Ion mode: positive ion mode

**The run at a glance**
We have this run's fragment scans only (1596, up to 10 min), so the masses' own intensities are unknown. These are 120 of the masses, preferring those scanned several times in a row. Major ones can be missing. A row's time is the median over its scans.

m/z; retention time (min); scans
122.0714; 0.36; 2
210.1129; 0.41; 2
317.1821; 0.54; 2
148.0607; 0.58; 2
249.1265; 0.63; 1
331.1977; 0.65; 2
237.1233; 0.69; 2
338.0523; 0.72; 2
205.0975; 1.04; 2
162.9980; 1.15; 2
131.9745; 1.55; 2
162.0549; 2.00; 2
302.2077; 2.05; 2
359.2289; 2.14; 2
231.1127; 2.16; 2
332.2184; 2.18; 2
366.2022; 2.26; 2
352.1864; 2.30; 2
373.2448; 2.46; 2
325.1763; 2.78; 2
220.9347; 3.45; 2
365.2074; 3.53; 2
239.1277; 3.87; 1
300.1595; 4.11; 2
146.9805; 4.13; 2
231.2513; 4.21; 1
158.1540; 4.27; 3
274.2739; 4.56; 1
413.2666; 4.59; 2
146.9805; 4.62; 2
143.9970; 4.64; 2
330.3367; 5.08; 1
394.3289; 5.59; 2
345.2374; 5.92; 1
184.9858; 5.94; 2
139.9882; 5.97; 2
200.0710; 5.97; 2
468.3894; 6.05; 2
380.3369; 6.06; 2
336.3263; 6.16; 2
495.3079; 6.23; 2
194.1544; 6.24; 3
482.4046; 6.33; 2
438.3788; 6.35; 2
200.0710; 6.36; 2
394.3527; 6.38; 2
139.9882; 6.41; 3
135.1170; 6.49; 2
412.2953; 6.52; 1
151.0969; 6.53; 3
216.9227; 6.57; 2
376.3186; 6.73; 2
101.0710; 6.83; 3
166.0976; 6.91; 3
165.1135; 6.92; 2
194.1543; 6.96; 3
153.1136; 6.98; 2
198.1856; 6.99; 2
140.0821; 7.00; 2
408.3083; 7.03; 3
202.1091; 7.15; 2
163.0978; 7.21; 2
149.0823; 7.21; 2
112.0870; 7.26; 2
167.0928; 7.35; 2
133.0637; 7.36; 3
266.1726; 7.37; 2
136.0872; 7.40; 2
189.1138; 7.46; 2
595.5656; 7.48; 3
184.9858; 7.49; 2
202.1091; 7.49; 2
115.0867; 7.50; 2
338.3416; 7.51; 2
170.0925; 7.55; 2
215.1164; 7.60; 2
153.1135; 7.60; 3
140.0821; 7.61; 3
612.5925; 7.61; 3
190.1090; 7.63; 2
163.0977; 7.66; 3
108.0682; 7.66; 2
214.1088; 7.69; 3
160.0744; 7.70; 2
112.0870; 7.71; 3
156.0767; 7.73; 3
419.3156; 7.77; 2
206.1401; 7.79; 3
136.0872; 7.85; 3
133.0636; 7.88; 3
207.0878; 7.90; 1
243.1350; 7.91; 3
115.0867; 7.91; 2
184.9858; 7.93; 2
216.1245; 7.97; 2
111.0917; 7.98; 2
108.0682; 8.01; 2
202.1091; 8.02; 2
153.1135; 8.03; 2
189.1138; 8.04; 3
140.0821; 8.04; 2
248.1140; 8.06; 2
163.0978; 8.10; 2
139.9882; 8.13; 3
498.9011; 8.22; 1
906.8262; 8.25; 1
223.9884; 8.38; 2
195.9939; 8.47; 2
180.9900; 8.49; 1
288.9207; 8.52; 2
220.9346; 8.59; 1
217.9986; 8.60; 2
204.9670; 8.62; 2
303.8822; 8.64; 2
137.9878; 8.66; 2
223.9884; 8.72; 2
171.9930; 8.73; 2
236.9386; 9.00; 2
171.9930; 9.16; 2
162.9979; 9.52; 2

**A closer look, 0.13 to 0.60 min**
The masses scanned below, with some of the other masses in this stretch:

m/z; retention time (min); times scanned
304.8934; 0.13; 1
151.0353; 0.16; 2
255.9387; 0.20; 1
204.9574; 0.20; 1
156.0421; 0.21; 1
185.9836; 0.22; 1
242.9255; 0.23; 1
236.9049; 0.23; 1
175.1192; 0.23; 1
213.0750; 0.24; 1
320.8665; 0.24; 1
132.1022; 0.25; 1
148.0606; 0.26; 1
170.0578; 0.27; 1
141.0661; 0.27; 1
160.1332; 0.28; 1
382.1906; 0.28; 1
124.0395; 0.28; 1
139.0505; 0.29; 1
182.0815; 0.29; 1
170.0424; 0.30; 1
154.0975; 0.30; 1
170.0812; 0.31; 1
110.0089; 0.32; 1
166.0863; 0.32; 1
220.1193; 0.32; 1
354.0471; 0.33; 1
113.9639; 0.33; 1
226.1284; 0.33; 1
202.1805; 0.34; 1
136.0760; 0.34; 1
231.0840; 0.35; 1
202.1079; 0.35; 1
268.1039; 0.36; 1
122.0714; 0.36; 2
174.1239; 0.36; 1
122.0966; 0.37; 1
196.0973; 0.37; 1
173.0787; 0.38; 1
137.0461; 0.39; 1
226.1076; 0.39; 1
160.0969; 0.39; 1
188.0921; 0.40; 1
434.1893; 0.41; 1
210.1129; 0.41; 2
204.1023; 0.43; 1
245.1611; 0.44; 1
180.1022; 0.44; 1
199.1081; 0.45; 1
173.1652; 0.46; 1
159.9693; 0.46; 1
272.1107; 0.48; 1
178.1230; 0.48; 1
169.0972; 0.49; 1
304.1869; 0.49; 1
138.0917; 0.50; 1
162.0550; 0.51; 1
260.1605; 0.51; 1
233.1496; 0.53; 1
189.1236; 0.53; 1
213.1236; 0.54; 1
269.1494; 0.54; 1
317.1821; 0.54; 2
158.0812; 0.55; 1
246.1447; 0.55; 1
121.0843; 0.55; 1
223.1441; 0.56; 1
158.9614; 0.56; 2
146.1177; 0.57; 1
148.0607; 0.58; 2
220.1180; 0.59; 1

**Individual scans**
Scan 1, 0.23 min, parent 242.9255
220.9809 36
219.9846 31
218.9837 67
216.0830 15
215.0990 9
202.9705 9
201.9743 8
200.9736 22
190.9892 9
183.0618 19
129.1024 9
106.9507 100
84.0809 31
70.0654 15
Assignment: Likely inorganic or metal-containing ion. Confidence 0.80.

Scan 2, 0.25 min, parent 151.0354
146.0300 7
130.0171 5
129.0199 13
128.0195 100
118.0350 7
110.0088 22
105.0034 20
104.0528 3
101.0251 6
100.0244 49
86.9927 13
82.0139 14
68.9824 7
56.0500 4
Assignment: Reads as magnesium adduct ion (MgC5H7N2O2+). Confidence 0.79.

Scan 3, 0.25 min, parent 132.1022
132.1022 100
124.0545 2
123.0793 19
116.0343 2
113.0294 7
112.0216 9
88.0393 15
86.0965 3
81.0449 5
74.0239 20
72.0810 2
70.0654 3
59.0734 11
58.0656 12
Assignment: Precursor loses CH2O2 to 86.0965, C2H4O2 to 72.0810. Peaks explained: 88.0393 C3H6NO2+, 86.0965 C5H12N+, 74.0239 C2H4NO2+, 72.0810 C4H10N+, 70.0654 C4H8N+, 58.0656 C3H8N+. Tentative composition C6H14NO2+. Confidence 0.78.

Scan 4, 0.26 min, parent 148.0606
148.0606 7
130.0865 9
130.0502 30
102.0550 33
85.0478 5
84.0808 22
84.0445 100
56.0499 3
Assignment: Neutral formula C5H9NO4 ([M+H]+); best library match glutamic acid, SMILES NC(CCC(=O)O)C(=O)O. Class: Organic acids and derivatives / Carboxylic acids and derivatives.

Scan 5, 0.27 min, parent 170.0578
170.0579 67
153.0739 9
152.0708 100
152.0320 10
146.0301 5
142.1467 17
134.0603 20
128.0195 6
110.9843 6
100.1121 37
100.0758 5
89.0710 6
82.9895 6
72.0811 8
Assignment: Tentative composition C6H13KNO2+. This ion alone may not settle the call. Much of the strong signal is not assigned to this ion.

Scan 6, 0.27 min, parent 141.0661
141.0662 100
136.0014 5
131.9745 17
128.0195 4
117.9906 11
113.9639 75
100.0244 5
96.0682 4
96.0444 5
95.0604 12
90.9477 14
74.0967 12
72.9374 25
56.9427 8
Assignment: Precursor loses CH2O2 to 95.0604. Likely formula C6H8N2O2 ([M+H]+, ion C6H9N2O2+). Much of the strong signal is not assigned to this ion.

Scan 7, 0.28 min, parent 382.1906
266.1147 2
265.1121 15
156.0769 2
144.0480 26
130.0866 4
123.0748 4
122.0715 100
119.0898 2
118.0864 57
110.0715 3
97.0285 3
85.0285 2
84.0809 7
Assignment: Fragments with one fitting formula: 122.0715 C6H8N3+, 118.0864 C5H12NO2+, 84.0809 C5H10N+. Ranked ion formulas (unconfirmed): C17H28N5O3S+, score 0.30.

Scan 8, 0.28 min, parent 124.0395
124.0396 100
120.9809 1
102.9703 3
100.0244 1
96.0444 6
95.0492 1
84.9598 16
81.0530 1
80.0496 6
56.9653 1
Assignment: Precursor loses CO to 96.0444, CO2 to 80.0496. Likely nicotinic acid, O=C(O)c1cccnc1 (C6H5NO2, [M+H]+).

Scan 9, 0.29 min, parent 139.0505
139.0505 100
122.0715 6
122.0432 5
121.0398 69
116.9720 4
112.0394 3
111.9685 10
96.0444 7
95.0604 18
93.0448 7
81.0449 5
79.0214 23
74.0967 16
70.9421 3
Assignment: Precursor loses H2O to 121.0398, CO2 to 95.0604, CH2O2 to 93.0448. Likely Urocanic acid, O=C(O)C=Cc1cnc[nH]1 (C6H6N2O2, [M+H]+). A better scan would help confirm this. Confidence 0.78.
Chance of each structure for C6H6N2O2 [M+H]+: Urocanic acid, O=C(O)C=Cc1cnc[nH]1 (0.78) | not listed (0.22)

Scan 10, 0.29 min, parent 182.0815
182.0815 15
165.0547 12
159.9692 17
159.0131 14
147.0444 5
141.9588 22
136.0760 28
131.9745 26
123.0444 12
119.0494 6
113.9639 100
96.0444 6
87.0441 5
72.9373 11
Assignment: Precursor loses NH3 to 165.0547, CH2O2 to 136.0760. Ion formula C9H12NO3+; adduct and structure open. Much of the strong signal is not assigned to this ion.

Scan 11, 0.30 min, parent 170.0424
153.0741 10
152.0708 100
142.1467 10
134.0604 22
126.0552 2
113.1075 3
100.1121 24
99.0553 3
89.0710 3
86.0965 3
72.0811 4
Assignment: Appears at about the same time as scan 4, and together they fit one molecule, C5H9NO4, as [M+H]+ there and [M+Na]+ here. That would make the ion C5H9NNaO4+.

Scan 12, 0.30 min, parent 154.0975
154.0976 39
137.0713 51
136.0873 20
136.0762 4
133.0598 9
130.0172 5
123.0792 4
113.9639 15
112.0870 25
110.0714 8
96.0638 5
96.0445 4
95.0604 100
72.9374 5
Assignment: Precursor loses NH3 to 137.0713, H2O to 136.0873, C2H2O to 112.0870. Likely N-Acetylhistamine, CC(=O)NCCc1c[nH]cn1 (C7H11N3O, [M+H]+). Confidence 0.89.
Chance of each structure for C7H11N3O [M+H]+: N-Acetylhistamine, CC(=O)NCCc1c[nH]cn1 (0.89) | not listed (0.11)

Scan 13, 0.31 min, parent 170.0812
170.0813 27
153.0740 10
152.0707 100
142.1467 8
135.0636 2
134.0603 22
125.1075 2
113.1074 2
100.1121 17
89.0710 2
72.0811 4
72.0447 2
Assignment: Precursor loses H2O to 152.0707, 2 H2O to 134.0603. [M+H]+ of C8H11NO3; best candidate, uncertain: pyridoxine, Cc1ncc(CO)c(CO)c1O. Confidence 0.68.
Chance of each structure for C8H11NO3 [M+H]+: pyridoxine, Cc1ncc(CO)c(CO)c1O (0.68) | not listed (0.32)

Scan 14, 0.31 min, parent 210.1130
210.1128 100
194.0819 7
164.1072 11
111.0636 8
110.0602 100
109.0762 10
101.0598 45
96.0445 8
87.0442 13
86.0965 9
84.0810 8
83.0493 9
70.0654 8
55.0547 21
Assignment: Precursor loses CH2O2 to 164.1072. Likely formula C11H15NO3 ([M+H]+, ion C11H16NO3+). Confidence 0.79.

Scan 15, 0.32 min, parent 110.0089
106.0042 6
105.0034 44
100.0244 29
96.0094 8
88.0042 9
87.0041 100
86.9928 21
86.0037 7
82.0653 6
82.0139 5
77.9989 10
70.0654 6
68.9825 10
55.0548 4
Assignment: Reads as magnesium adduct ion (MgC3H4NO2+). Confidence 0.94.

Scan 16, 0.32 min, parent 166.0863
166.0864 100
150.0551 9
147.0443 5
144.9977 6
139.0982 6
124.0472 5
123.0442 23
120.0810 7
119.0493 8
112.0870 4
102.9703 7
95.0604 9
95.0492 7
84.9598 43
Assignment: Precursor loses CH2O2 to 120.0810. Fragment formulas: 150.0551 C8H8NO2+, 123.0442 C7H7O2+. Likely formula C9H11NO2 ([M+H]+, ion C9H12NO2+).

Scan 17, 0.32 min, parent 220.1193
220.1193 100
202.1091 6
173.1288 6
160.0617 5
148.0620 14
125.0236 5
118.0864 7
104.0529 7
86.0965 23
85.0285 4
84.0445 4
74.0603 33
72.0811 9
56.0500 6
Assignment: Precursor loses H2O to 202.1091. [M+H]+ of C10H13N5O; best candidate, uncertain: Zeatin, CC(=CCNc1nc[nH]c2ncnc1-2)CO. Confidence 0.61.
Chance of each structure for C10H13N5O [M+H]+: Zeatin, CC(=CCNc1nc[nH]c2ncnc1-2)CO (0.61) | 1-(7H-purin-6-yl)piperidin-4-ol, OC1CCN(c2ncnc3nc[nH]c23)CC1 (0.04) | not listed (0.35)

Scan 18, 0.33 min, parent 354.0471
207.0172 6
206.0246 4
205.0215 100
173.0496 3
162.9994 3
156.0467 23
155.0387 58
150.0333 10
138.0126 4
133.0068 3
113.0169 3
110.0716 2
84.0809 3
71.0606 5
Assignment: Assigned product ions: 205.0215 C5H9N4OS2+, 155.0387 C5H7N4S+, 150.0333 C3H8N3O2S+, 71.0606 C3H7N2+. Likely Famotidine sulfoxide, NC(N)=Nc1nc(CS(=O)CCC(N)=NS(N)(=O)=O)cs1 (C8H15N7O3S3, [M+H]+). Confidence 0.71. Likely class: Azoles.
Chance of each structure for C8H15N7O3S3 [M+H]+: Famotidine sulfoxide, NC(N)=Nc1nc(CS(=O)CCC(N)=NS(N)(=O)=O)cs1 (0.71) | not listed (0.29)

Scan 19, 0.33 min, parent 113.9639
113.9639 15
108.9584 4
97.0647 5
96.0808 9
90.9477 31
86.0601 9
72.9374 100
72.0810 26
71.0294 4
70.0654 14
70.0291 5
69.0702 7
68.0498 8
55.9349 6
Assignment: Reads as iron adduct ion (FeC2H4NO+). Confidence 0.97.

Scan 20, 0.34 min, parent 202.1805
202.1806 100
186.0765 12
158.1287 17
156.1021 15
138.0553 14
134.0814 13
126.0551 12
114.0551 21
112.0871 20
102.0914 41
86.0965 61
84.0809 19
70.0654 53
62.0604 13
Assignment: Likely formula C11H23NO2 ([M+H]+, ion C11H24NO2+). A better scan would help confirm this. Confidence 0.79.
Chance of each structure for C11H23NO2 [M+H]+: 4-Hydroxy-1-(2-hydroxyethyl)-2,2,6,6-tetramethylpiperidine, CC1(C)CC(O)CC(C)(C)N1CCO (0.21) | not listed (0.79)

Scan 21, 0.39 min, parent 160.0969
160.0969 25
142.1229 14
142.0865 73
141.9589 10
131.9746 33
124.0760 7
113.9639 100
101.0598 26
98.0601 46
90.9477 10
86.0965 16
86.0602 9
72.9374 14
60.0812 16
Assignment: Precursor loses H2O to 142.0865, C2H2O3 to 86.0965. Assigned ions: 142.0865 C7H12NO2+, 101.0598 C5H9O2+, 98.0601 C5H8NO+, 86.0965 C5H12N+, 86.0602 C4H8NO+, 60.0812 C3H10N+. Likely formula C7H13NO3 ([M+H]+, ion C7H14NO3+). Confidence 0.94. Likely class: Pyrrolidines.
Chance of each structure for C7H13NO3 [M+H]+: 1-(2,3-dihydroxypropyl)pyrrolidin-2-one, O=C1CCCN1CC(O)CO (in silico) (0.17) | not listed (0.83)

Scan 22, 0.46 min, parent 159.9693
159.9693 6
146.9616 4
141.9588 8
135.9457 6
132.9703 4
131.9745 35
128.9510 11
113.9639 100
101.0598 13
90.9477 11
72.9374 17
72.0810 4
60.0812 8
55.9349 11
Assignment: Likely inorganic or metal-containing ion. Confidence 0.80.

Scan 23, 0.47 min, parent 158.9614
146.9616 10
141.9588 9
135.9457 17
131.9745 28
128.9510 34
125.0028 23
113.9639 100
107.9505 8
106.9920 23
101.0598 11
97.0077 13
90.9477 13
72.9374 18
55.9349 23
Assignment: Likely salt cluster ion. Confidence 0.80.

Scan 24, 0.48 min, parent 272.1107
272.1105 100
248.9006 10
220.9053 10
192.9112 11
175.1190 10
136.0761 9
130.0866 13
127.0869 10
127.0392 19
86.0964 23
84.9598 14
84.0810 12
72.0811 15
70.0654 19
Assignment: Tentative composition C10H19NNaO6+. This ion alone may not settle the call. Confidence 0.84.

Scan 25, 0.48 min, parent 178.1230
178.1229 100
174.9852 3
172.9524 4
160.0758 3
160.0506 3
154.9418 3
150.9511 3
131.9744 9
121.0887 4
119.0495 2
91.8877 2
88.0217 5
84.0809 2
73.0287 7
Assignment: Precursor loses C3H9N to 119.0495. Tentative composition C11H16NO+. A better scan would help confirm this.

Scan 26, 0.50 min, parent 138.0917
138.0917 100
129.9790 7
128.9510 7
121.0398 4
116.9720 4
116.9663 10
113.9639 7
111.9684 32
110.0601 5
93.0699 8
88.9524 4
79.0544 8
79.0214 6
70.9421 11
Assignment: Precursor loses C2H4 to 110.0601, CH3NO to 93.0699. Tentative composition C8H12NO+. A better scan would help confirm this.

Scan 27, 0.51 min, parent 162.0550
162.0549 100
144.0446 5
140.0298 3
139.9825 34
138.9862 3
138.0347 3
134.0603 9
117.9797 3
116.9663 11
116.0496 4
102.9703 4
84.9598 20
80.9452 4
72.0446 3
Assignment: Precursor loses H2O to 144.0446, CO to 134.0603, CH2O2 to 116.0496. Fragments: 144.0446 C9H6NO+, 134.0603 C8H8NO+. Tentative composition C9H8NO2+.

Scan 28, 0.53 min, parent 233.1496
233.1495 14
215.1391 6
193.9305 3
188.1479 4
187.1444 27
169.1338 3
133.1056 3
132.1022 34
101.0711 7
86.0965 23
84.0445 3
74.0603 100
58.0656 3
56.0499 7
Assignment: Precursor loses CH2O2 to 187.1444. Likely formula C10H20N2O4 ([M+H]+, ion C10H21N2O4+). Confidence 0.98. Likely class: Carboxylic acids and derivatives.

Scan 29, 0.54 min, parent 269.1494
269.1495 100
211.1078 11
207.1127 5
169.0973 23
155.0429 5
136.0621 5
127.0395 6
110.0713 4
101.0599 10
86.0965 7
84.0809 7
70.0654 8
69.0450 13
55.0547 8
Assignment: Likely formula C13H20N2O4 ([M+H]+, ion C13H21N2O4+). A better scan would help confirm this. Confidence 0.72.

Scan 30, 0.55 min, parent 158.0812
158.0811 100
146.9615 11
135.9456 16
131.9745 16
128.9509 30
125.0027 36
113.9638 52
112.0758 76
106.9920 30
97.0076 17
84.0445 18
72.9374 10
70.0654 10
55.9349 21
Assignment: Precursor loses CH2O2 to 112.0758. Likely formula C7H11NO3 ([M+H]+, ion C7H12NO3+). Much of the strong signal is not assigned to this ion.

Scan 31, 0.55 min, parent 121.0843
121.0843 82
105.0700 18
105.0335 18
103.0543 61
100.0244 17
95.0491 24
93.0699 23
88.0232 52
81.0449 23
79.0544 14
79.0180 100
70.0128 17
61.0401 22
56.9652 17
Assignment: Unassigned.

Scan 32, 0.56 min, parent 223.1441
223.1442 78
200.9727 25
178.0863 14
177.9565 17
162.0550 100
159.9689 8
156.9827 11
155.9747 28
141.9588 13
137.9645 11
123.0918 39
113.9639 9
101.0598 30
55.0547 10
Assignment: Precursor loses C2H7N to 178.0863. Ion formula C12H19N2O2+; adduct and structure open. A better scan would help confirm this. Much of the strong signal is not assigned to this ion.

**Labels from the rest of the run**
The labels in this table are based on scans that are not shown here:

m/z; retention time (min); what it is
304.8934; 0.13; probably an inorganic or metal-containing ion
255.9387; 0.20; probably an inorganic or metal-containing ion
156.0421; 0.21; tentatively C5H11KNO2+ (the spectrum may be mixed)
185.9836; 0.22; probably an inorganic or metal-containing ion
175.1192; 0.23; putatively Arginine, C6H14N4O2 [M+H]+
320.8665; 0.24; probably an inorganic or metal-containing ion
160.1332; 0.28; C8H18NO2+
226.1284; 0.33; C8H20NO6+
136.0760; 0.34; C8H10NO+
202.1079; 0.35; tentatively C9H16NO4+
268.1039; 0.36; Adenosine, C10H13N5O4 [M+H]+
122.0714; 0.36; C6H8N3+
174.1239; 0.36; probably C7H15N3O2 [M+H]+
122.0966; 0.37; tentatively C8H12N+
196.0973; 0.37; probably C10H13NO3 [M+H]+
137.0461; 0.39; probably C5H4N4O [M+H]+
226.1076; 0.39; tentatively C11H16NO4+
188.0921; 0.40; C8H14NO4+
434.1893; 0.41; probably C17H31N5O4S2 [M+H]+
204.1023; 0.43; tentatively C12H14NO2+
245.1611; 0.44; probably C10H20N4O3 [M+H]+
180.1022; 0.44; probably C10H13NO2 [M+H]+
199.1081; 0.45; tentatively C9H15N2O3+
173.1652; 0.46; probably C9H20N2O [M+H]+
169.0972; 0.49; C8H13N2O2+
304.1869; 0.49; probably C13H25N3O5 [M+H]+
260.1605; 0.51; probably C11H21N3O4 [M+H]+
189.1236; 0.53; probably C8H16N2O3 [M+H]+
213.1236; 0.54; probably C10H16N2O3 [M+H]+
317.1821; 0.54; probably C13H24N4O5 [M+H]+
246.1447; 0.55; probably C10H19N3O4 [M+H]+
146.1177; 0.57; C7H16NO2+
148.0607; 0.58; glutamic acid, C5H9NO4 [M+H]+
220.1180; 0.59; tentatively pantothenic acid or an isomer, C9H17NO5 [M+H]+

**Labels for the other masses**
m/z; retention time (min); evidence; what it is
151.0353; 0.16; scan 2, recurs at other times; probably a magnesium adduct ion (perhaps background, or a peak's tail)
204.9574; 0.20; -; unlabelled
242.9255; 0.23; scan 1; probably an inorganic or metal-containing ion
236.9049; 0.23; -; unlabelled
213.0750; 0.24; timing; probably [M+K]+ of the molecule that gives 175.1192 (putatively Arginine)
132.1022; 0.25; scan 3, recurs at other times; tentatively C6H14NO2+ (perhaps background, or a peak's tail)
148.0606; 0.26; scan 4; putatively glutamic acid, C5H9NO4 [M+H]+
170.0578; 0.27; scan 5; tentatively C6H13KNO2+ (the spectrum may be mixed)
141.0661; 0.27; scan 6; probably C6H8N2O2 [M+H]+ (the spectrum may be mixed)
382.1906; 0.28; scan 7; unlabelled
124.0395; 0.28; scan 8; likely nicotinic acid, C6H5NO2 [M+H]+
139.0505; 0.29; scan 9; likely Urocanic acid, C6H6N2O2 [M+H]+
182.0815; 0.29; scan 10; probably C9H12NO3+ (the spectrum may be mixed)
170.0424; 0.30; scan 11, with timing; probably [M+Na]+ of the molecule that gives 148.0606 (putatively glutamic acid)
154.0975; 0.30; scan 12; likely N-Acetylhistamine, C7H11N3O [M+H]+
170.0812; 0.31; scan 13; tentatively pyridoxine, C8H11NO3 [M+H]+
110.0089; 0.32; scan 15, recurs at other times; probably a magnesium adduct ion (perhaps background, or a peak's tail)
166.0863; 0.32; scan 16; probably C9H11NO2 [M+H]+
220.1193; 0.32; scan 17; tentatively Zeatin, C10H13N5O [M+H]+
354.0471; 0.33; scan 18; likely Famotidine sulfoxide, C8H15N7O3S3 [M+H]+
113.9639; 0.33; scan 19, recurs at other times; probably an iron adduct ion (perhaps background, or a peak's tail)
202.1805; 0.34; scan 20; probably C11H23NO2 [M+H]+
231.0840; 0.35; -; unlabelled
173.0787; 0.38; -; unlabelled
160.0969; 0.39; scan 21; probably C7H13NO3 [M+H]+
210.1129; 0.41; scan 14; probably C11H15NO3 [M+H]+
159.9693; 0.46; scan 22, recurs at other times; probably an inorganic or metal-containing ion (perhaps background, or a peak's tail)
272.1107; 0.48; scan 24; tentatively C10H19NNaO6+
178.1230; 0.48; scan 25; tentatively C11H16NO+
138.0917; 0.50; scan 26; tentatively C8H12NO+
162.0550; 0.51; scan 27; tentatively C9H8NO2+
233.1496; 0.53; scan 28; probably C10H20N2O4 [M+H]+
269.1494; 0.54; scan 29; probably C13H20N2O4 [M+H]+
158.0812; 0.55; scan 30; probably C7H11NO3 [M+H]+ (the spectrum may be mixed)
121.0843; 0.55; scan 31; unlabelled
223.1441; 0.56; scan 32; probably C12H19N2O2+ (the spectrum may be mixed)
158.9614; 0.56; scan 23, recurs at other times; probably a salt cluster ion (perhaps background, or a peak's tail)

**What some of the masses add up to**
- At 0.23 min, 2 masses probably come from one molecule, putatively Arginine (C6H14N4O2): 175.1192 [M+H]+ and 213.0750 [M+K]+.
- At 0.26 min, 2 masses probably come from one molecule, putatively glutamic acid (C5H9NO4): 148.0606 [M+H]+ and 170.0424 [M+Na]+.